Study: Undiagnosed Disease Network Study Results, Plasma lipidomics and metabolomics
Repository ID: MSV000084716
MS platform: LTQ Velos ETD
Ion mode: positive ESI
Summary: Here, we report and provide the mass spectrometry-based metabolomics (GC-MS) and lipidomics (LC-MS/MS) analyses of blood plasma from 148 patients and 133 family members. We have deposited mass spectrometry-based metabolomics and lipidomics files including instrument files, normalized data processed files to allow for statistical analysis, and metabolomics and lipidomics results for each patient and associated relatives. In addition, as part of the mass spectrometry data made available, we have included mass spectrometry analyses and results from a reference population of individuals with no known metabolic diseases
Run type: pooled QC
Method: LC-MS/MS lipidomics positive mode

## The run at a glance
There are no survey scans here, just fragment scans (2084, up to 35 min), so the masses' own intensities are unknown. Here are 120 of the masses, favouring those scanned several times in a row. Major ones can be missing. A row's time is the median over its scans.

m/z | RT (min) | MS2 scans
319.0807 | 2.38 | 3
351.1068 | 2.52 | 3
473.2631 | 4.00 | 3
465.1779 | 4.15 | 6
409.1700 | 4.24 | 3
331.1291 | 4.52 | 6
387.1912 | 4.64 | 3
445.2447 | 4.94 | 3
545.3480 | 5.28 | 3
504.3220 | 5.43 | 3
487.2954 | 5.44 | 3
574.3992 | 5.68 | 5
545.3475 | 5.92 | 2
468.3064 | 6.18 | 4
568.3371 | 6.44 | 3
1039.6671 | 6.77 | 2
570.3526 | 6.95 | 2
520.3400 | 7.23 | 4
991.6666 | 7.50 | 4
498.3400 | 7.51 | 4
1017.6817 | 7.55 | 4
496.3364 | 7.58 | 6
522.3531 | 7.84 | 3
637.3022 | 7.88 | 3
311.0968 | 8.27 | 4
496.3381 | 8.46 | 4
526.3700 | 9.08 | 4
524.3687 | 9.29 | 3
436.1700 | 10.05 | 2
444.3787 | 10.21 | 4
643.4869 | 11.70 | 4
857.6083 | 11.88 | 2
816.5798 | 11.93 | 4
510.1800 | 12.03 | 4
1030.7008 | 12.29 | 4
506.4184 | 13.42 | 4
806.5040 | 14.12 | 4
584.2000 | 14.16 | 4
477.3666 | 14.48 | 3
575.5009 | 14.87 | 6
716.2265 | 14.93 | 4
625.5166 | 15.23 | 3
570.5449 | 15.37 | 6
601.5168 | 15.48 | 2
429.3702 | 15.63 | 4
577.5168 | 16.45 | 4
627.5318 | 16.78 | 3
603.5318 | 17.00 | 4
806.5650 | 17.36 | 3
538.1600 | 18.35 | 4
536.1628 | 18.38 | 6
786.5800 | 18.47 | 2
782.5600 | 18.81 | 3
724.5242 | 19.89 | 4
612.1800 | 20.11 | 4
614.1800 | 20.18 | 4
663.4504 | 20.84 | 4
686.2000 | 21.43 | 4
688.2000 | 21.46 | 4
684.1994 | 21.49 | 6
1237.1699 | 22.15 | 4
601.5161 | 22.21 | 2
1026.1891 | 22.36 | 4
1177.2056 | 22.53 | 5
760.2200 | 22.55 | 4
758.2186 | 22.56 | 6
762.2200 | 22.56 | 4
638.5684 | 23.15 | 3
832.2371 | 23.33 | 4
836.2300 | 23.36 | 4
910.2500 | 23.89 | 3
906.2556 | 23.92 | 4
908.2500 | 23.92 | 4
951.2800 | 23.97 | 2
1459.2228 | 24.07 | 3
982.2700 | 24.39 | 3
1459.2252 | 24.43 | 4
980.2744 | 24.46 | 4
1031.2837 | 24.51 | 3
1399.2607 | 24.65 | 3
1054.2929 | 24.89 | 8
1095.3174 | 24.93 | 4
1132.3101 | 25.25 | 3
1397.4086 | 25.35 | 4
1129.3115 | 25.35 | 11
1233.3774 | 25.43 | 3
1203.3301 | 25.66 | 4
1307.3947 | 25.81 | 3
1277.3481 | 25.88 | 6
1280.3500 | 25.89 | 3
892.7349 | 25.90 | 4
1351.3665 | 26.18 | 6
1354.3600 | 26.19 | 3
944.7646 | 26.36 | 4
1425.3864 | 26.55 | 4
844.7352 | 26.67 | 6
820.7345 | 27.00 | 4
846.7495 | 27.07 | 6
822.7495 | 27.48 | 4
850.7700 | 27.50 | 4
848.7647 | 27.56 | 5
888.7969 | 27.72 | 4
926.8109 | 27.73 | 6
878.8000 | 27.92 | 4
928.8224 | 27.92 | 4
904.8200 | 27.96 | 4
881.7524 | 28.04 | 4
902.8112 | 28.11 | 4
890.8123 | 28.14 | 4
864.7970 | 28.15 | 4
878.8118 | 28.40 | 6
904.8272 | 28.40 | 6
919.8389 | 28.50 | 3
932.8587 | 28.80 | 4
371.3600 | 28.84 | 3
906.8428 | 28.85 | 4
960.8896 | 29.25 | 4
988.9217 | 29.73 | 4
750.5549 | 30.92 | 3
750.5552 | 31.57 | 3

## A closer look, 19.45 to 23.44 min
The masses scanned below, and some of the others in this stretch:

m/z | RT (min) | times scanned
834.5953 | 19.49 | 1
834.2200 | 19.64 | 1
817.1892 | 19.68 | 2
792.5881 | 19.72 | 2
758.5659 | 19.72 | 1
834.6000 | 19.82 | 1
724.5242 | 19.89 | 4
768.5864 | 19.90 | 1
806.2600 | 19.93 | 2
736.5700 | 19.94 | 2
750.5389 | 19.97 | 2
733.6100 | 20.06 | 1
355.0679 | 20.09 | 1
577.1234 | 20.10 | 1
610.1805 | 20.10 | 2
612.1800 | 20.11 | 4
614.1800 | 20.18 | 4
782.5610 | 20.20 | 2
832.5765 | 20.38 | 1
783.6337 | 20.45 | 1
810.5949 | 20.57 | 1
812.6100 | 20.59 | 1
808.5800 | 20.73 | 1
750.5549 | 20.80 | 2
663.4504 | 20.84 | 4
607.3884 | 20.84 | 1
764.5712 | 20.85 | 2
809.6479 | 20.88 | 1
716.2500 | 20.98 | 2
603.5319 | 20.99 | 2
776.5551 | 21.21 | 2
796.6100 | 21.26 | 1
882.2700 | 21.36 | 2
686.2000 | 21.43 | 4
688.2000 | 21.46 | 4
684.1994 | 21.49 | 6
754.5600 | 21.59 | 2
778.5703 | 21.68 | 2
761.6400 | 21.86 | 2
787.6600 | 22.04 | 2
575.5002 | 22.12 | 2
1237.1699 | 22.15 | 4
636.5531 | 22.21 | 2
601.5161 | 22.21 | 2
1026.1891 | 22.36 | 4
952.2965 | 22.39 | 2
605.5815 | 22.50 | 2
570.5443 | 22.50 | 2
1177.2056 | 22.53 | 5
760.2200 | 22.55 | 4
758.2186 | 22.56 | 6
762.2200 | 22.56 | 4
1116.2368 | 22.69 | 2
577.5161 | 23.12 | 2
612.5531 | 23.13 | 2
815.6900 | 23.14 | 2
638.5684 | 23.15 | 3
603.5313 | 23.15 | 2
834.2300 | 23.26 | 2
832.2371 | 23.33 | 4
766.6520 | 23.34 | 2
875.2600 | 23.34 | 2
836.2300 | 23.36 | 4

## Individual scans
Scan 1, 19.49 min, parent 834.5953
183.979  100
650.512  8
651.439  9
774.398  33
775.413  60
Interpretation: C48H85NO8P+; most likely C48H84NO8P as [M+H]+. No structure assigned. A better scan would help confirm this.
Peak formulas, by exact mass: 651.439 C37H64O7P+

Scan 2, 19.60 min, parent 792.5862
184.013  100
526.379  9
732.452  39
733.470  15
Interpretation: Tentatively the lipid PC 38:4 (C46H84NO8P, [M+H-H2O]+).

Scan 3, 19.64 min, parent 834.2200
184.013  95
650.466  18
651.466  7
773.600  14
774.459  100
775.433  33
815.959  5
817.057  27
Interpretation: Likely siloxane background ion. A better scan would help confirm this.

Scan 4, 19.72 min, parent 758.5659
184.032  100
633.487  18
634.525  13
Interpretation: Composition C42H81NO8P+; not identified further. A better scan would help confirm this.

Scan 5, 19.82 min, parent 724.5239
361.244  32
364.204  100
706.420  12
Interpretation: Ion formula probably C41H75NO7P+. A better scan would help confirm this.

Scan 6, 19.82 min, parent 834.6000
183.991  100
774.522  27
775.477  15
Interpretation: Ion formula probably C48H85NO8P+.
Peak formulas, by exact mass: 183.991 C7H5O4P+•

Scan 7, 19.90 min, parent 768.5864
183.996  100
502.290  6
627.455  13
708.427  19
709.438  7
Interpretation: Ion formula probably C44H83NO7P+.

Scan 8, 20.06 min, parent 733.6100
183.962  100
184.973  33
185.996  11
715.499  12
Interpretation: Ion formula probably C41H84N2O6P+. What was isolated is the M+2 isotope of that ion.

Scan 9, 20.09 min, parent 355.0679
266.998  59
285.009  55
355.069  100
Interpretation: Likely siloxane background ion.

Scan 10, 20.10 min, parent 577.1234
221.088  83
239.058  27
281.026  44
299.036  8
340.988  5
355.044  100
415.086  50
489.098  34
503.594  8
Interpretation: Likely siloxane background ion. A better scan would help confirm this.

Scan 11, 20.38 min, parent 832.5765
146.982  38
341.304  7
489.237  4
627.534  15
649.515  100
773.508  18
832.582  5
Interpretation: Tentatively the lipid PC 38:4 (C46H84NO8P, [M+Na]+).
Peak formulas, by exact mass: 832.582 C46H84NNaO8P+ precursor; 773.508 C43H75NaO8P+ loss of C3H9N; 627.534 C41H71O4+; 489.237 C25H39NaO6P+; 341.304 C21H41O3+; 146.982 C2H5NaO4P+

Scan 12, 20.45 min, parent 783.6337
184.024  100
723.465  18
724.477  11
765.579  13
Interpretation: Composition C45H88N2O6P+; not identified further. A better scan would help confirm this.

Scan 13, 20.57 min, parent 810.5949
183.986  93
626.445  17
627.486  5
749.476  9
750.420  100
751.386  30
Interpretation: Ion formula probably C46H85NO8P+. Much of the strong signal is not assigned to this ion.

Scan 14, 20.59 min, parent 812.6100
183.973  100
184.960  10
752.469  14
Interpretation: Ion formula probably C44H88NNaO8P+.

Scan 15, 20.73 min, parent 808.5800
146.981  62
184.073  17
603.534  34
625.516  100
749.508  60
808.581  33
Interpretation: Ion formula probably C44H84NNaO8P+. Class: Glycerophospholipids.
Peak formulas, by exact mass: 808.581 C44H84NNaO8P+ precursor; 749.508 C41H75NaO8P+ loss of C3H9N; 603.534 C39H71O4+; 146.981 C2H5NaO4P+

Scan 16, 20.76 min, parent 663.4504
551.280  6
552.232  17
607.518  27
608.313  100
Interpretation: Composition C42H64O4P+; not identified further. A better scan would help confirm this. Much of the strong signal is not assigned to this ion.

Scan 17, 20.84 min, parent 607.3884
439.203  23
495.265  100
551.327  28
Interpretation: C38H56O4P+; most likely C38H55O4P as [M+H]+. No structure assigned. Class: Organic phosphoric acids and derivatives.
Possible structures for C38H55O4P [M+H]+ (probability): CC(C)(C)c1ccc(OP(=O)(Oc2ccc(C(C)(C)C)cc2C(C)(C)C)Oc2ccc(C(C)(C)C)cc2C(C)(C)C)cc1 (in silico): 16%; (2-tert-butylphenyl) bis(2,4-ditert-butylphenyl) phosphate, CC(C)(C)c1ccc(OP(=O)(Oc2ccccc2C(C)(C)C)Oc2ccc(C(C)(C)C)cc2C(C)(C)C)c(C(C)(C)C)c1: 4%; not listed: 80%
Peak formulas, by exact mass: 551.327 C34H48O4P+ loss of C4H8; 495.265 C30H40O4P+; 439.203 C26H32O4P+

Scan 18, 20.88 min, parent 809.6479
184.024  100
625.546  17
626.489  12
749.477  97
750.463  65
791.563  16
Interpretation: Ion formula probably C47H90N2O6P+. A better scan would help confirm this. Much of the strong signal is not assigned to this ion.

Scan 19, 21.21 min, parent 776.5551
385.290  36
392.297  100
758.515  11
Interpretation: Composition C45H79NO7P+; not identified further. A better scan would help confirm this.

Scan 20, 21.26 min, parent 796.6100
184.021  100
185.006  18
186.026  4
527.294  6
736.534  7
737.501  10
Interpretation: Ion formula probably C46H85NO7P+. What was isolated is the M+2 isotope of that ion.

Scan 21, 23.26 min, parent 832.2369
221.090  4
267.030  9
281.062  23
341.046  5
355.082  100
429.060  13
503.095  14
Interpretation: Likely siloxane background ion. A better scan would help confirm this.

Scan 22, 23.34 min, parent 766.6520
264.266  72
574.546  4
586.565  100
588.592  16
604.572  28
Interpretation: Likely the lipid HexCer 40:1;O2 (C46H89NO8, [M+H-H2O]+).

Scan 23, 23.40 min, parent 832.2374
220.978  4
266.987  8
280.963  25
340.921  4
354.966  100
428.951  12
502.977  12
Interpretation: Likely siloxane background ion. A better scan would help confirm this.

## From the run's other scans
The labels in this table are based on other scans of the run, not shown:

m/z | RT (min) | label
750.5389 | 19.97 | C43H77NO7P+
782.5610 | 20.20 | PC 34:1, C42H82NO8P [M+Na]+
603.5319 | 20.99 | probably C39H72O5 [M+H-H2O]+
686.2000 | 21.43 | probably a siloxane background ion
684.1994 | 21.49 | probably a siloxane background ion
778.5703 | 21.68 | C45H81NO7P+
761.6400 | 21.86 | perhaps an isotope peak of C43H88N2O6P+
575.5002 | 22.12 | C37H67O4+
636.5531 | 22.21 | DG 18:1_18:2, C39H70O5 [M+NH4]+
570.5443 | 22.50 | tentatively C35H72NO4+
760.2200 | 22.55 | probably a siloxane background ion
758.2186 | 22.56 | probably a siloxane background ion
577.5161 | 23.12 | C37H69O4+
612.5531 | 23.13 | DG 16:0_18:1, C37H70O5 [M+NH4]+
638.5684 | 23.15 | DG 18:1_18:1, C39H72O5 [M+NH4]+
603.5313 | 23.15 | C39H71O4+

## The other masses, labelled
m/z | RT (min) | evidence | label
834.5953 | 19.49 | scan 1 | probably C48H84NO8P [M+H]+
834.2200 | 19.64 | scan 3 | probably a siloxane background ion
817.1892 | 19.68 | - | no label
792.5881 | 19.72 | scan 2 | tentatively PC 38:4, C46H84NO8P [M+H-H2O]+
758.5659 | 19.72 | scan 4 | probably C42H81NO8P+
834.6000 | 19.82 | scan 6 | tentatively C48H85NO8P+
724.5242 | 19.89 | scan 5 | tentatively C41H75NO7P+
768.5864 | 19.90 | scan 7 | tentatively C44H83NO7P+
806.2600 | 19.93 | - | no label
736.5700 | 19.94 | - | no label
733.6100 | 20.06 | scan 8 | perhaps an isotope peak of C41H84N2O6P+
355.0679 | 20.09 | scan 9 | probably a siloxane background ion
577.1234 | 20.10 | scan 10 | probably a siloxane background ion
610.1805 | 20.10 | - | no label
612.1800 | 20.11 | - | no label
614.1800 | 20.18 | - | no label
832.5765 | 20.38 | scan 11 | tentatively PC 38:4, C46H84NO8P [M+Na]+
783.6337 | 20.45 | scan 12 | probably C45H88N2O6P+
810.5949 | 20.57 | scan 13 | tentatively C46H85NO8P+ (the spectrum may be mixed)
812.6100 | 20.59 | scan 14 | tentatively C44H88NNaO8P+
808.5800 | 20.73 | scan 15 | tentatively C44H84NNaO8P+
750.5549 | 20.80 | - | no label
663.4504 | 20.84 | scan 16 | probably C42H64O4P+ (the spectrum may be mixed)
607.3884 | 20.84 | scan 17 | probably C38H55O4P [M+H]+
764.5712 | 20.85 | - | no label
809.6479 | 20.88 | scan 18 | tentatively C47H90N2O6P+ (the spectrum may be mixed)
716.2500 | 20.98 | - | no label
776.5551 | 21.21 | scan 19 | probably C45H79NO7P+
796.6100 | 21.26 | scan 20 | perhaps an isotope peak of C46H85NO7P+
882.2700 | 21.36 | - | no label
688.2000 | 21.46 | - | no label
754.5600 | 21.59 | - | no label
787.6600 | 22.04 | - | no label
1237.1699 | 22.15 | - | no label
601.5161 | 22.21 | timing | probably [M+H-H2O]+ of the molecule that gives 636.5531 (DG 18:1_18:2)
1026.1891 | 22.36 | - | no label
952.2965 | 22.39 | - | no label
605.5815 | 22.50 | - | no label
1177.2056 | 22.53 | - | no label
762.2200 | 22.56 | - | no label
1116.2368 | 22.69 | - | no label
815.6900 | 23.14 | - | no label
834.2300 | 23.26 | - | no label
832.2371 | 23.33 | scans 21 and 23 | probably a siloxane background ion
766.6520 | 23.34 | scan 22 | likely HexCer 40:1;O2, C46H89NO8 [M+H-H2O]+
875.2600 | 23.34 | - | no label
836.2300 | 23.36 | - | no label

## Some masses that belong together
- At 22.21 min, 2 masses probably come from one molecule, DG 18:1_18:2 (C39H70O5): 636.5531 [M+NH4]+ and 601.5161 [M+H-H2O]+.